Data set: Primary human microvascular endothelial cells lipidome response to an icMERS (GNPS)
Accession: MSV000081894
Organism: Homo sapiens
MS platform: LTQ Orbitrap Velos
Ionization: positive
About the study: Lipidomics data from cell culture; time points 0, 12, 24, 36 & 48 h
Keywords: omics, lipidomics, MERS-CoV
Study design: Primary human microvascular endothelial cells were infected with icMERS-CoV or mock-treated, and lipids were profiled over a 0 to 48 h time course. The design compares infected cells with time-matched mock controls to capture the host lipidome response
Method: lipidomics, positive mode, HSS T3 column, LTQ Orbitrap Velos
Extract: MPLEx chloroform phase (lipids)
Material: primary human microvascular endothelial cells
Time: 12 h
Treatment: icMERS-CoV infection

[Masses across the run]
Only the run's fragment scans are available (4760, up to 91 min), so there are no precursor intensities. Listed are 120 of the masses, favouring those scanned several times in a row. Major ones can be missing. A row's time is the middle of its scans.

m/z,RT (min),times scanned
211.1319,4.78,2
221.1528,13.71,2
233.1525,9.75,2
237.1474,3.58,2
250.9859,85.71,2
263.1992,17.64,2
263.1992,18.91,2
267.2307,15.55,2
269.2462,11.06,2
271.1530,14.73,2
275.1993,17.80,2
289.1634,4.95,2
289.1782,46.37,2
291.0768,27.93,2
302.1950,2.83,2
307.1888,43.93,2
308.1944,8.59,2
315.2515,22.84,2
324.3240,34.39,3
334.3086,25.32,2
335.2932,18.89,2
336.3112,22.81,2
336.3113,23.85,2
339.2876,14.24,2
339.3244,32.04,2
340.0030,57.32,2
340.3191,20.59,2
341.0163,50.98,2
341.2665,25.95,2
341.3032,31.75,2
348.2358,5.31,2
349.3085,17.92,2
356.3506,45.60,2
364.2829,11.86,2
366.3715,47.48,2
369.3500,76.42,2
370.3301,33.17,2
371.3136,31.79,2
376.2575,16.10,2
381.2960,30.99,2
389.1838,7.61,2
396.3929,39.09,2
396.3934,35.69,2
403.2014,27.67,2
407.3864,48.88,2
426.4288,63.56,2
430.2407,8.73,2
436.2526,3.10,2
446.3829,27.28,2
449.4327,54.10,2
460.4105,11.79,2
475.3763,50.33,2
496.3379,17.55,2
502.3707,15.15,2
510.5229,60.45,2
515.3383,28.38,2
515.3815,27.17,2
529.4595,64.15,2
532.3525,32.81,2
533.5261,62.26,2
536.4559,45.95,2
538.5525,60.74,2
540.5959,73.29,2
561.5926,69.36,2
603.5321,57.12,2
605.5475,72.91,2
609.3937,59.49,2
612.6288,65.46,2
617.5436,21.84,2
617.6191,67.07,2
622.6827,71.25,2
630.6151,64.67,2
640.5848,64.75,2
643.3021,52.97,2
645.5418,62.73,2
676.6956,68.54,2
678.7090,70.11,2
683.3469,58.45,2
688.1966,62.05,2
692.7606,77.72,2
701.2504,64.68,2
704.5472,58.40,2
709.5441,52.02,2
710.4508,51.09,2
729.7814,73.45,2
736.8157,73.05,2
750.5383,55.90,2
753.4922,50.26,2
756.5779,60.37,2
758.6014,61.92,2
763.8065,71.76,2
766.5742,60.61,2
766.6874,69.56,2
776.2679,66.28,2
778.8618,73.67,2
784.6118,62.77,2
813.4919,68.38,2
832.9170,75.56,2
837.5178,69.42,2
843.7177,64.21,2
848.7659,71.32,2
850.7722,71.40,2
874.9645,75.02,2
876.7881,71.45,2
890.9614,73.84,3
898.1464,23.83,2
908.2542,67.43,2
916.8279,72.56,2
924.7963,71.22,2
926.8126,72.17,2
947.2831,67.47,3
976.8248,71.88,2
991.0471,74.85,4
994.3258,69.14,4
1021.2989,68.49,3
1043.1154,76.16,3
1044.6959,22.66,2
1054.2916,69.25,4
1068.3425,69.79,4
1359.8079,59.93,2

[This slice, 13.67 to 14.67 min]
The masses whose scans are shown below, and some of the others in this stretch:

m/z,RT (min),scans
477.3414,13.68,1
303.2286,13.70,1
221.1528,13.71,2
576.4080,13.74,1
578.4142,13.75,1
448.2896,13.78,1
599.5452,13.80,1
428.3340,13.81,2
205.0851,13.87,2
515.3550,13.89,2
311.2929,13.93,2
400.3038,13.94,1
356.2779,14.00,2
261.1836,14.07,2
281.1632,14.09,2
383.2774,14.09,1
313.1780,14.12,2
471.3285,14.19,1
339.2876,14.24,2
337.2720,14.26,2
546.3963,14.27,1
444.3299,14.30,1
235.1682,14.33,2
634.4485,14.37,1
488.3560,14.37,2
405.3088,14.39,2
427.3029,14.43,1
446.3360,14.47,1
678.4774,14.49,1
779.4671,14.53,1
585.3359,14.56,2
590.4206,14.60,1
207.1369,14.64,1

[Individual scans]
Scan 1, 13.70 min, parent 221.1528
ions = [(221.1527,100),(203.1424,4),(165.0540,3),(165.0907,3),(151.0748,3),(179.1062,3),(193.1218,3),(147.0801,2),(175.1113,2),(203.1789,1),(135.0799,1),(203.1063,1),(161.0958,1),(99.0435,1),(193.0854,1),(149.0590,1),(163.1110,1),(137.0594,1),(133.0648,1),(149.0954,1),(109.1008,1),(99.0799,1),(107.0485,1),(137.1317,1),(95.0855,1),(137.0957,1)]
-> C14H21O2+; most likely C14H20O2 as [M+H]+. No structure assigned.
Peaks: m/z 95.0855 C7H11+; m/z 99.0435 C5H7O2+; m/z 99.0799 C6H11O+; m/z 107.0485 C7H7O+; m/z 109.1008 C8H13+; m/z 133.0648 C9H9O+ (loss of C5H12O); m/z 135.0799 C9H11O+ (loss of C5H10O); m/z 137.0594 C8H9O2+ (loss of C6H12); m/z 137.0957 C9H13O+ (loss of C5H8O); m/z 137.1317 C10H17+ (loss of C4H4O2); m/z 147.0801 C10H11O+ (loss of C4H10O); m/z 149.0590 C9H9O2+ (loss of C5H12); m/z 149.0954 C10H13O+ (loss of C4H8O); m/z 151.0748 C9H11O2+ (loss of C5H10); m/z 161.0958 C11H13O+ (loss of C3H8O); m/z 163.1110 C11H15O+ (loss of C3H6O); m/z 165.0907 C10H13O2+ (loss of C4H8); m/z 175.1113 C12H15O+ (loss of C2H6O); m/z 179.1062 C11H15O2+ (loss of C3H6); m/z 193.1218 C12H17O2+ (loss of C2H4); m/z 203.1424 C14H19O+ (loss of H2O); m/z 221.1527 precursor

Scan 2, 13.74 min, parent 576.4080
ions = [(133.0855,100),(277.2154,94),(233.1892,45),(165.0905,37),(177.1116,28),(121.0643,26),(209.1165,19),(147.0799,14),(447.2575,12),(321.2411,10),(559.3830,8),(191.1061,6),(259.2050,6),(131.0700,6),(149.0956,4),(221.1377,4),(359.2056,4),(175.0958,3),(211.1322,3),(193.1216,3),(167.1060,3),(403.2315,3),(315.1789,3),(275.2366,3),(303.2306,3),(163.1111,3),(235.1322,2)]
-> [M+NH4]+ of C30H54O9; best candidate, uncertain: Anapoe-X-114, CC(C)(C)CC(C)(C)c1ccc(OCCOCCOCCOCCOCCOCCOCCOCCO)cc1. Likely class: Benzene and substituted derivatives.
Peaks: m/z 121.0643 C8H9O+; m/z 131.0700 C6H11O3+; m/z 133.0855 C6H13O3+; m/z 147.0799 C10H11O+; m/z 149.0956 C10H13O+; m/z 165.0905 C10H13O2+; m/z 177.1116 C8H17O4+; m/z 191.1061 C12H15O2+; m/z 209.1165 C12H17O3+; m/z 221.1377 C10H21O5+; m/z 233.1892 C16H25O+; m/z 259.2050 C18H27O+; m/z 277.2154 C18H29O2+; m/z 447.2575 C22H39O9+; m/z 559.3830 C30H55O9+ (loss of NH3)
Possible structures for C30H54O9 [M+NH4]+ (probability): Anapoe-X-114, CC(C)(C)CC(C)(C)c1ccc(OCCOCCOCCOCCOCCOCCOCCOCCO)cc1: 0.61; something else: 0.39

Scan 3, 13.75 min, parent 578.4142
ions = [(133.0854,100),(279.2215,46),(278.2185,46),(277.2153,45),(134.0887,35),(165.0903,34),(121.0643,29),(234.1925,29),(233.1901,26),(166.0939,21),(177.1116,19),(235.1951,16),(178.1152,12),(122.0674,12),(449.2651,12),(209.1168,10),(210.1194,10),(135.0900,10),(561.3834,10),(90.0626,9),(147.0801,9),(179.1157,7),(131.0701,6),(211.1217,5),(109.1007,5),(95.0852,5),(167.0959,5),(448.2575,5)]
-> C30H58NO9+; most likely C30H54O9 as [M+NH4]+. No structure assigned. The selected precursor is its M+2 isotope peak.

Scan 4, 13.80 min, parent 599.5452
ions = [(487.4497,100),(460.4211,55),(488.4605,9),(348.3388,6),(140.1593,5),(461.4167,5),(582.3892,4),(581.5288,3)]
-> Best ion formula, uncertain: C35H67N8+. A better scan would help confirm this.

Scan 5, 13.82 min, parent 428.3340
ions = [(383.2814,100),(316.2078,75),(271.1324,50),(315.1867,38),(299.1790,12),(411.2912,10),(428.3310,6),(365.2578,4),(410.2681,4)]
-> Composition C24H46NO5+; not identified further. A better scan would help confirm this. Some main peaks are unassigned, so the spectrum may be mixed.

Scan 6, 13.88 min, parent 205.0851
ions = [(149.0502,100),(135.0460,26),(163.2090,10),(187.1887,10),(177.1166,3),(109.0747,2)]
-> Best ion formula, uncertain: C12H13O3+. A better scan would help confirm this. Some main peaks are unassigned, so the spectrum may be mixed.

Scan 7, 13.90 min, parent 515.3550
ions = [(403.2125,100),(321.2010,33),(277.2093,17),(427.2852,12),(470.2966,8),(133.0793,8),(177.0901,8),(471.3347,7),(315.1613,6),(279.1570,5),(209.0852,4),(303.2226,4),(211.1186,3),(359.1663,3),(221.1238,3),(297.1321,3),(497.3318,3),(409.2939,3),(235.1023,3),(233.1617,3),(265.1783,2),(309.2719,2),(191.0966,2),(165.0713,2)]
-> Composition C28H51O8+; not identified further. A better scan would help confirm this. Some main peaks are unassigned, so the spectrum may be mixed.

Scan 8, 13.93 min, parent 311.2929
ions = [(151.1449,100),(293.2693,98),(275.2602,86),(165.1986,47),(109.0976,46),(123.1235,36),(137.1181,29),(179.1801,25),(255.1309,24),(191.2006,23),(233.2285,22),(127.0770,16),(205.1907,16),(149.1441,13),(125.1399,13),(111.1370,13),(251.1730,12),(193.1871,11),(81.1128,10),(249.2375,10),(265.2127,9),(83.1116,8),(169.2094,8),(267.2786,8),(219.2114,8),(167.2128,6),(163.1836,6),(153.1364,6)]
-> Best ion formula, uncertain: C20H39O2+. Some main peaks are unassigned, so the spectrum may be mixed.

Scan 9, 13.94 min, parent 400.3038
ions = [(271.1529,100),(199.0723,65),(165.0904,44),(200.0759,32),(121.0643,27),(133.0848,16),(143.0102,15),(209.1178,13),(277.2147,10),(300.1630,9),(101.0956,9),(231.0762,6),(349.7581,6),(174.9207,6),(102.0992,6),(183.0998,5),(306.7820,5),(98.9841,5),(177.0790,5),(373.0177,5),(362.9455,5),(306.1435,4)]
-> [M+NH4]+ of C22H38O5; best candidate, uncertain: Triton X-45(n=4), CC(C)(C)CC(C)(C)c1ccc(OCCOCCOCCOCCO)cc1.
Peaks: m/z 101.0956 C6H13O+; m/z 121.0643 C8H9O+; m/z 165.0904 C10H13O2+; m/z 271.1529 C14H23O5+
Possible structures for C22H38O5 [M+NH4]+ (probability): Triton X-45(n=4), CC(C)(C)CC(C)(C)c1ccc(OCCOCCOCCOCCO)cc1: 0.70; something else: 0.30

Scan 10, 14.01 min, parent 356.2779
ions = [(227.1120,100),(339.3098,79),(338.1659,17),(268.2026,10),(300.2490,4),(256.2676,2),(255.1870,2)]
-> Composition C20H38NO4+; not identified further. A better scan would help confirm this. Some main peaks are unassigned, so the spectrum may be mixed.

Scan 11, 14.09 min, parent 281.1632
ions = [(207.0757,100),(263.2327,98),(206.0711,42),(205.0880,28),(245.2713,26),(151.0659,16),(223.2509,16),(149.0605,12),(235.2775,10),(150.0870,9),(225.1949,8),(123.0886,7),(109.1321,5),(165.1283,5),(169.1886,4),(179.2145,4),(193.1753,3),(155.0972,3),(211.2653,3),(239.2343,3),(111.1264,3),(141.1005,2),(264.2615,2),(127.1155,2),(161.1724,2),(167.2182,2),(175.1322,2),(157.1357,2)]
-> Best ion formula, uncertain: C18H21N2O+. Some main peaks are unassigned, so the spectrum may be mixed.

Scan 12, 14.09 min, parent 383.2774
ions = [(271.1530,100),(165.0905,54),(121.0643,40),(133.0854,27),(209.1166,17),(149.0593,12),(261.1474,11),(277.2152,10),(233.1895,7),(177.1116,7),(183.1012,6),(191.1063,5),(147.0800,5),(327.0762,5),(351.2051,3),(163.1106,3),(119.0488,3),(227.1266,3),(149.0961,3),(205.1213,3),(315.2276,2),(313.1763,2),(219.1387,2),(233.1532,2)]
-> Likely Triton X-45(n=4), CC(C)(C)CC(C)(C)c1ccc(OCCOCCOCCOCCO)cc1 (C22H38O5, [M+H]+). Likely class: Benzene and substituted derivatives.
Peaks: m/z 121.0643 C8H9O+; m/z 147.0800 C10H11O+; m/z 149.0593 C9H9O2+; m/z 165.0905 C10H13O2+; m/z 183.1012 C10H15O3+; m/z 191.1063 C12H15O2+; m/z 209.1166 C12H17O3+; m/z 233.1895 C16H25O+; m/z 271.1530 C14H23O5+; m/z 277.2152 C18H29O2+
Possible structures for C22H38O5 [M+H]+ (probability): Triton X-45(n=4), CC(C)(C)CC(C)(C)c1ccc(OCCOCCOCCOCCO)cc1: 0.75; something else: 0.25

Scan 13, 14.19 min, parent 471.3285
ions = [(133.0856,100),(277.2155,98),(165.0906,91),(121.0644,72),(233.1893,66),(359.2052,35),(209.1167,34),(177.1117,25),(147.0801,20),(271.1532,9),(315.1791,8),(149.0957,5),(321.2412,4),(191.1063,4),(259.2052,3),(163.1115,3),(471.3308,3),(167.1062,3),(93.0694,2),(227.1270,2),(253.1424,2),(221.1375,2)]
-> [M+H]+ of C26H46O7; best candidate, uncertain: CC(C)(C)CC(C)(C)c1ccc(OCCOCCOCCOCCOCCOCCO)cc1.
Peaks: m/z 121.0644 C8H9O+; m/z 147.0801 C10H11O+; m/z 149.0957 C10H13O+; m/z 165.0906 C10H13O2+; m/z 191.1063 C12H15O2+; m/z 209.1167 C12H17O3+; m/z 233.1893 C16H25O+; m/z 271.1532 C14H23O5+; m/z 277.2155 C18H29O2+; m/z 315.1791 C16H27O6+; m/z 321.2412 C20H33O3+; m/z 359.2052 C18H31O7+; m/z 471.3308 precursor
Possible structures for C26H46O7 [M+H]+ (probability): CC(C)(C)CC(C)(C)c1ccc(OCCOCCOCCOCCOCCOCCO)cc1: 0.67; something else: 0.33

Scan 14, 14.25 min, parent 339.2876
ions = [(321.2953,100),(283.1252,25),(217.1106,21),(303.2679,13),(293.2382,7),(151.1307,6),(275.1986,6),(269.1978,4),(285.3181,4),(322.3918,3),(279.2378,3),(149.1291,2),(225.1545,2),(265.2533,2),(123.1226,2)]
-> Composition C21H39O3+; not identified further. A better scan would help confirm this. Some main peaks are unassigned, so the spectrum may be mixed.

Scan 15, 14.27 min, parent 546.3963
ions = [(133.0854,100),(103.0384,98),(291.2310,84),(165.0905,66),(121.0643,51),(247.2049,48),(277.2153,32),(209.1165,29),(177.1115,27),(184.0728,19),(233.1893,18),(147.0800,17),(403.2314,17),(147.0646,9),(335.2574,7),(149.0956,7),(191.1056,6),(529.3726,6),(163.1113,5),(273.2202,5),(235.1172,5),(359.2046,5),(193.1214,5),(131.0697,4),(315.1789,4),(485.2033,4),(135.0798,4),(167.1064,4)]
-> Tentatively CCCCCCCCCc1ccc(OCCOCCOCCOCCOCCOCCOCCO)cc1 or a related isomer (C29H52O8, [M+NH4]+).
Peaks: m/z 103.0384 C4H7O3+; m/z 121.0643 C8H9O+; m/z 131.0697 C6H11O3+; m/z 147.0646 C6H11O4+; m/z 147.0800 C10H11O+; m/z 149.0956 C10H13O+; m/z 163.1113 C11H15O+; m/z 165.0905 C10H13O2+; m/z 191.1056 C12H15O2+; m/z 193.1214 C12H17O2+; m/z 209.1165 C12H17O3+; m/z 233.1893 C16H25O+; m/z 235.1172 C10H19O6+; m/z 247.2049 C17H27O+; m/z 273.2202 C19H29O+; m/z 277.2153 C18H29O2+; m/z 291.2310 C19H31O2+; m/z 315.1789 C16H27O6+; m/z 359.2046 C18H31O7+; m/z 403.2314 C20H35O8+; m/z 529.3726 C29H53O8+ (loss of NH3)
Possible structures for C29H52O8 [M+NH4]+ (probability): CCCCCCCCCc1ccc(OCCOCCOCCOCCOCCOCCOCCO)cc1: 0.21; CCCCCCC(C)(C)c1ccc(OCCOCCOCCOCCOCCOCCOCCO)cc1: 0.17; something else: 0.62

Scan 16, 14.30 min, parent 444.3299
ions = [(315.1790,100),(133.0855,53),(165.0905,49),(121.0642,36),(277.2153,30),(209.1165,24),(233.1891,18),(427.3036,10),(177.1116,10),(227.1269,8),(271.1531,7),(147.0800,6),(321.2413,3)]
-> Likely CC(C)(C)CC(C)(C)c1ccc(OCCOCCOCCOCCOCCO)cc1 (C24H42O6, [M+NH4]+).
Peaks: m/z 121.0642 C8H9O+; m/z 147.0800 C10H11O+; m/z 165.0905 C10H13O2+; m/z 209.1165 C12H17O3+; m/z 227.1269 C12H19O4+; m/z 233.1891 C16H25O+; m/z 271.1531 C14H23O5+; m/z 315.1790 C16H27O6+; m/z 427.3036 C24H43O6+ (loss of NH3)
Possible structures for C24H42O6 [M+NH4]+ (probability): CC(C)(C)CC(C)(C)c1ccc(OCCOCCOCCOCCOCCO)cc1: 0.71; CCCCCC(C)(C)c1ccc(OCCOCCOCCOCCOCCO)cc1: 0.04; something else: 0.25

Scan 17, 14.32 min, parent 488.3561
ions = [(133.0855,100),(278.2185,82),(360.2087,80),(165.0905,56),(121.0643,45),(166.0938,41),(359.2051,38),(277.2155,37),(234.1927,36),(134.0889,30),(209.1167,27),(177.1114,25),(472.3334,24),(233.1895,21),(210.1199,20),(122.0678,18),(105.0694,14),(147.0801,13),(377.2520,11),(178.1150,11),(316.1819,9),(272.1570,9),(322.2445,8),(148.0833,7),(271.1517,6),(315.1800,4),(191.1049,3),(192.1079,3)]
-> [M+NH4]+ of C26H46O7; best candidate, uncertain: CC(C)(C)CC(C)(C)c1ccc(OCCOCCOCCOCCOCCOCCO)cc1.

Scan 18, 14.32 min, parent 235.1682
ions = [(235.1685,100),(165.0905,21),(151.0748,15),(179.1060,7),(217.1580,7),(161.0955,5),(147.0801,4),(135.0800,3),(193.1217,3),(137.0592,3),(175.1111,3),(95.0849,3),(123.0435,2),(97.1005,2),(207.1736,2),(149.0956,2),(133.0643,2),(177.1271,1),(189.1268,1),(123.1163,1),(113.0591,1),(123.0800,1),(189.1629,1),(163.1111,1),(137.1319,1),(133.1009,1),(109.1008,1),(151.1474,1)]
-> C15H23O2+; most likely C15H22O2 as [M+H]+. No structure assigned. Likely class: Organooxygen compounds.
Peaks: m/z 95.0849 C7H11+; m/z 97.1005 C7H13+; m/z 113.0591 C6H9O2+; m/z 123.0435 C7H7O2+; m/z 123.0800 C8H11O+; m/z 123.1163 C9H15+; m/z 133.0643 C9H9O+; m/z 133.1009 C10H13+; m/z 135.0800 C9H11O+; m/z 137.0592 C8H9O2+ (loss of C7H14); m/z 137.1319 C10H17+ (loss of C5H6O2); m/z 147.0801 C10H11O+ (loss of C5H12O); m/z 149.0956 C10H13O+ (loss of C5H10O); m/z 151.0748 C9H11O2+ (loss of C6H12); m/z 161.0955 C11H13O+ (loss of C4H10O); m/z 163.1111 C11H15O+ (loss of C4H8O); m/z 165.0905 C10H13O2+ (loss of C5H10); m/z 175.1111 C12H15O+ (loss of C3H8O); m/z 177.1271 C12H17O+ (loss of C3H6O); m/z 179.1060 C11H15O2+ (loss of C4H8); m/z 189.1268 C13H17O+ (loss of C2H6O); m/z 189.1629 C14H21+ (loss of CH2O2); m/z 193.1217 C12H17O2+ (loss of C3H6); m/z 207.1736 C14H23O+ (loss of CO); m/z 217.1580 C15H21O+ (loss of H2O); m/z 235.1685 precursor

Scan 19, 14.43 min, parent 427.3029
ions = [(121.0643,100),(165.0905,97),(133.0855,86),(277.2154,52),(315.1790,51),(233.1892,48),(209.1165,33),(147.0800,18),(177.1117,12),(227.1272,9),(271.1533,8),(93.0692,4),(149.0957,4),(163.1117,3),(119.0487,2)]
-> [M+H]+ of C24H42O6; best candidate, uncertain: CC(C)(C)CC(C)(C)c1ccc(OCCOCCOCCOCCOCCO)cc1. Likely class: Benzene and substituted derivatives.
Peaks: m/z 93.0692 C7H9+; m/z 121.0643 C8H9O+; m/z 147.0800 C10H11O+; m/z 165.0905 C10H13O2+; m/z 209.1165 C12H17O3+; m/z 227.1272 C12H19O4+; m/z 233.1892 C16H25O+; m/z 271.1533 C14H23O5+; m/z 277.2154 C18H29O2+; m/z 315.1790 C16H27O6+
Possible structures for C24H42O6 [M+H]+ (probability): CC(C)(C)CC(C)(C)c1ccc(OCCOCCOCCOCCOCCO)cc1: 0.69; CCCCCC(C)(C)c1ccc(OCCOCCOCCOCCOCCO)cc1: 0.04; something else: 0.27

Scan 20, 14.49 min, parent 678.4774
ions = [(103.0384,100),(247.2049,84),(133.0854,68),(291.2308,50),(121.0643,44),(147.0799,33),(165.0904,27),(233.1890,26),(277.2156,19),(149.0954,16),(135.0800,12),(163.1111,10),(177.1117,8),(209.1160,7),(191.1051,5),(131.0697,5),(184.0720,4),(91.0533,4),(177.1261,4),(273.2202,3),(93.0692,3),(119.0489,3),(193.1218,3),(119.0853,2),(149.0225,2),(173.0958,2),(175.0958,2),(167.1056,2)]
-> C35H68NO11+; most likely C35H64O11 as [M+NH4]+. No structure assigned.
Peaks: m/z 103.0384 C4H7O3+; m/z 121.0643 C8H9O+; m/z 131.0697 C6H11O3+; m/z 133.0854 C6H13O3+; m/z 135.0800 C9H11O+; m/z 147.0799 C10H11O+; m/z 149.0954 C10H13O+; m/z 163.1111 C11H15O+; m/z 165.0904 C10H13O2+; m/z 177.1117 C8H17O4+; m/z 191.1051 C12H15O2+; m/z 209.1160 C12H17O3+; m/z 233.1890 C16H25O+; m/z 247.2049 C17H27O+; m/z 277.2156 C18H29O2+; m/z 291.2308 C19H31O2+
Possible structures for C35H64O11 [M+NH4]+ (probability): CCCCCCCCCc1ccc(OCCOCCOCCOCCOCCOCCOCCOCCOCCOCCO)cc1: 0.44; something else: 0.56

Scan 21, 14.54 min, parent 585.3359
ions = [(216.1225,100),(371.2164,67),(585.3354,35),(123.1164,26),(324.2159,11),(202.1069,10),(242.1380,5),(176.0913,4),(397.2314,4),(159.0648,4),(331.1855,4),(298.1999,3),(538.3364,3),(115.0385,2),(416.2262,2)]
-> Small ions: 123.1164 C9H15+. Ranked ion formulas (unconfirmed): C29H49N2O10+ 0.22. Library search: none.

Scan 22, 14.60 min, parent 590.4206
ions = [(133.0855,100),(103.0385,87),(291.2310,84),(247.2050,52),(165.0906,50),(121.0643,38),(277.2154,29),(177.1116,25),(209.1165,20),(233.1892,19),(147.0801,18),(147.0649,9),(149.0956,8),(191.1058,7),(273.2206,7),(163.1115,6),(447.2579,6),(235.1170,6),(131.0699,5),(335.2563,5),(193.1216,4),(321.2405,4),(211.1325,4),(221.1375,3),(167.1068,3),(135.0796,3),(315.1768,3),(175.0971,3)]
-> Tentatively CCCCCCCCCc1ccc(OCCOCCOCCOCCOCCOCCOCCOCCO)cc1 or a related isomer (C31H56O9, [M+NH4]+).
Peaks: m/z 103.0385 C4H7O3+; m/z 121.0643 C8H9O+; m/z 131.0699 C6H11O3+; m/z 147.0649 C6H11O4+; m/z 147.0801 C10H11O+; m/z 149.0956 C10H13O+; m/z 163.1115 C11H15O+; m/z 165.0906 C10H13O2+; m/z 191.1058 C12H15O2+; m/z 193.1216 C12H17O2+; m/z 209.1165 C12H17O3+; m/z 233.1892 C16H25O+; m/z 235.1170 C10H19O6+; m/z 247.2050 C17H27O+; m/z 273.2206 C19H29O+; m/z 277.2154 C18H29O2+; m/z 291.2310 C19H31O2+; m/z 447.2579 C22H39O9+
Possible structures for C31H56O9 [M+NH4]+ (probability): CCCCCCCCCc1ccc(OCCOCCOCCOCCOCCOCCOCCOCCO)cc1: 0.20; CCCCCCC(C)(C)c1ccc(OCCOCCOCCOCCOCCOCCOCCOCCO)cc1: 0.11; something else: 0.69

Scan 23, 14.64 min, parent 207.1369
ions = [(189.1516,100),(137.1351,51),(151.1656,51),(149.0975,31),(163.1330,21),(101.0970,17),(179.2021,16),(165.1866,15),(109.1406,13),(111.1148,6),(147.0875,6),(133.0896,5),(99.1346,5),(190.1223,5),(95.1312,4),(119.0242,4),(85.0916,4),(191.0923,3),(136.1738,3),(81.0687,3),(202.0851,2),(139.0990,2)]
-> Composition C13H19O2+; not identified further. A better scan would help confirm this. Some main peaks are unassigned, so the spectrum may be mixed.

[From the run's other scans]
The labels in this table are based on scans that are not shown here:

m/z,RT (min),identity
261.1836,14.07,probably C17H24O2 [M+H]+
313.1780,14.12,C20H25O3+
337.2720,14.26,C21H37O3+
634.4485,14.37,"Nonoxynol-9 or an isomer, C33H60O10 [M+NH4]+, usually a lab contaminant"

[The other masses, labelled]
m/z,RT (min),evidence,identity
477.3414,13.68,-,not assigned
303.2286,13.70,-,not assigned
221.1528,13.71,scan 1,probably C14H20O2 [M+H]+
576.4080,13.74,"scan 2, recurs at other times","tentatively Anapoe-X-114, C30H54O9 [M+NH4]+, usually a lab contaminant (perhaps background, or a peak's tail)"
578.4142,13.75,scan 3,perhaps an isotope peak of C30H58NO9+
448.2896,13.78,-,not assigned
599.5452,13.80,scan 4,tentatively C35H67N8+
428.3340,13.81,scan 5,probably C24H46NO5+ (the spectrum may be mixed)
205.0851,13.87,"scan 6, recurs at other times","tentatively C12H13O3+ (the spectrum may be mixed) (perhaps background, or a peak's tail)"
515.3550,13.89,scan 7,probably C28H51O8+ (the spectrum may be mixed)
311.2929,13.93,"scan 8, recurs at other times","tentatively C20H39O2+ (the spectrum may be mixed) (perhaps background, or a peak's tail)"
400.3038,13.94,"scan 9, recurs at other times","tentatively Triton X-45(n=4), C22H38O5 [M+NH4]+, usually a lab contaminant (perhaps background, or a peak's tail)"
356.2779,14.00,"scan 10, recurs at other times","probably C20H38NO4+ (the spectrum may be mixed) (perhaps background, or a peak's tail)"
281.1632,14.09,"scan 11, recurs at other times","tentatively C18H21N2O+ (the spectrum may be mixed) (perhaps background, or a peak's tail)"
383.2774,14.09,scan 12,"likely Triton X-45(n=4), C22H38O5 [M+H]+, usually a lab contaminant"
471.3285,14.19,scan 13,"tentatively CC(C)(C)CC(C)(C)c1ccc(OCCOCCOCCOCCOCCOCCO)cc1, C26H46O7 [M+H]+, usually a lab contaminant"
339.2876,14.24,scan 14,probably C21H39O3+ (the spectrum may be mixed)
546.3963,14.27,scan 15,"tentatively CCCCCCCCCc1ccc(OCCOCCOCCOCCOCCOCCOCCO)cc1 or an isomer, C29H52O8 [M+NH4]+, usually a lab contaminant"
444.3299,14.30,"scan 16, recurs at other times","likely CC(C)(C)CC(C)(C)c1ccc(OCCOCCOCCOCCOCCO)cc1, C24H42O6 [M+NH4]+, usually a lab contaminant (perhaps background, or a peak's tail)"
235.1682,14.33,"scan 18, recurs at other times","probably C15H22O2 [M+H]+ (perhaps background, or a peak's tail)"
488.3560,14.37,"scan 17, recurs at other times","tentatively CC(C)(C)CC(C)(C)c1ccc(OCCOCCOCCOCCOCCOCCO)cc1, C26H46O7 [M+NH4]+, usually a lab contaminant (perhaps background, or a peak's tail)"
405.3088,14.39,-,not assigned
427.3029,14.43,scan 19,"tentatively CC(C)(C)CC(C)(C)c1ccc(OCCOCCOCCOCCOCCO)cc1, C24H42O6 [M+H]+, usually a lab contaminant"
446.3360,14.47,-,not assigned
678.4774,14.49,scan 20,probably C35H64O11 [M+NH4]+
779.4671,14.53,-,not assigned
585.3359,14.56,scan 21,not assigned
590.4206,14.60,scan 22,"tentatively CCCCCCCCCc1ccc(OCCOCCOCCOCCOCCOCCOCCOCCO)cc1 or an isomer, C31H56O9 [M+NH4]+, usually a lab contaminant"
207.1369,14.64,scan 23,probably C13H19O2+ (the spectrum may be mixed)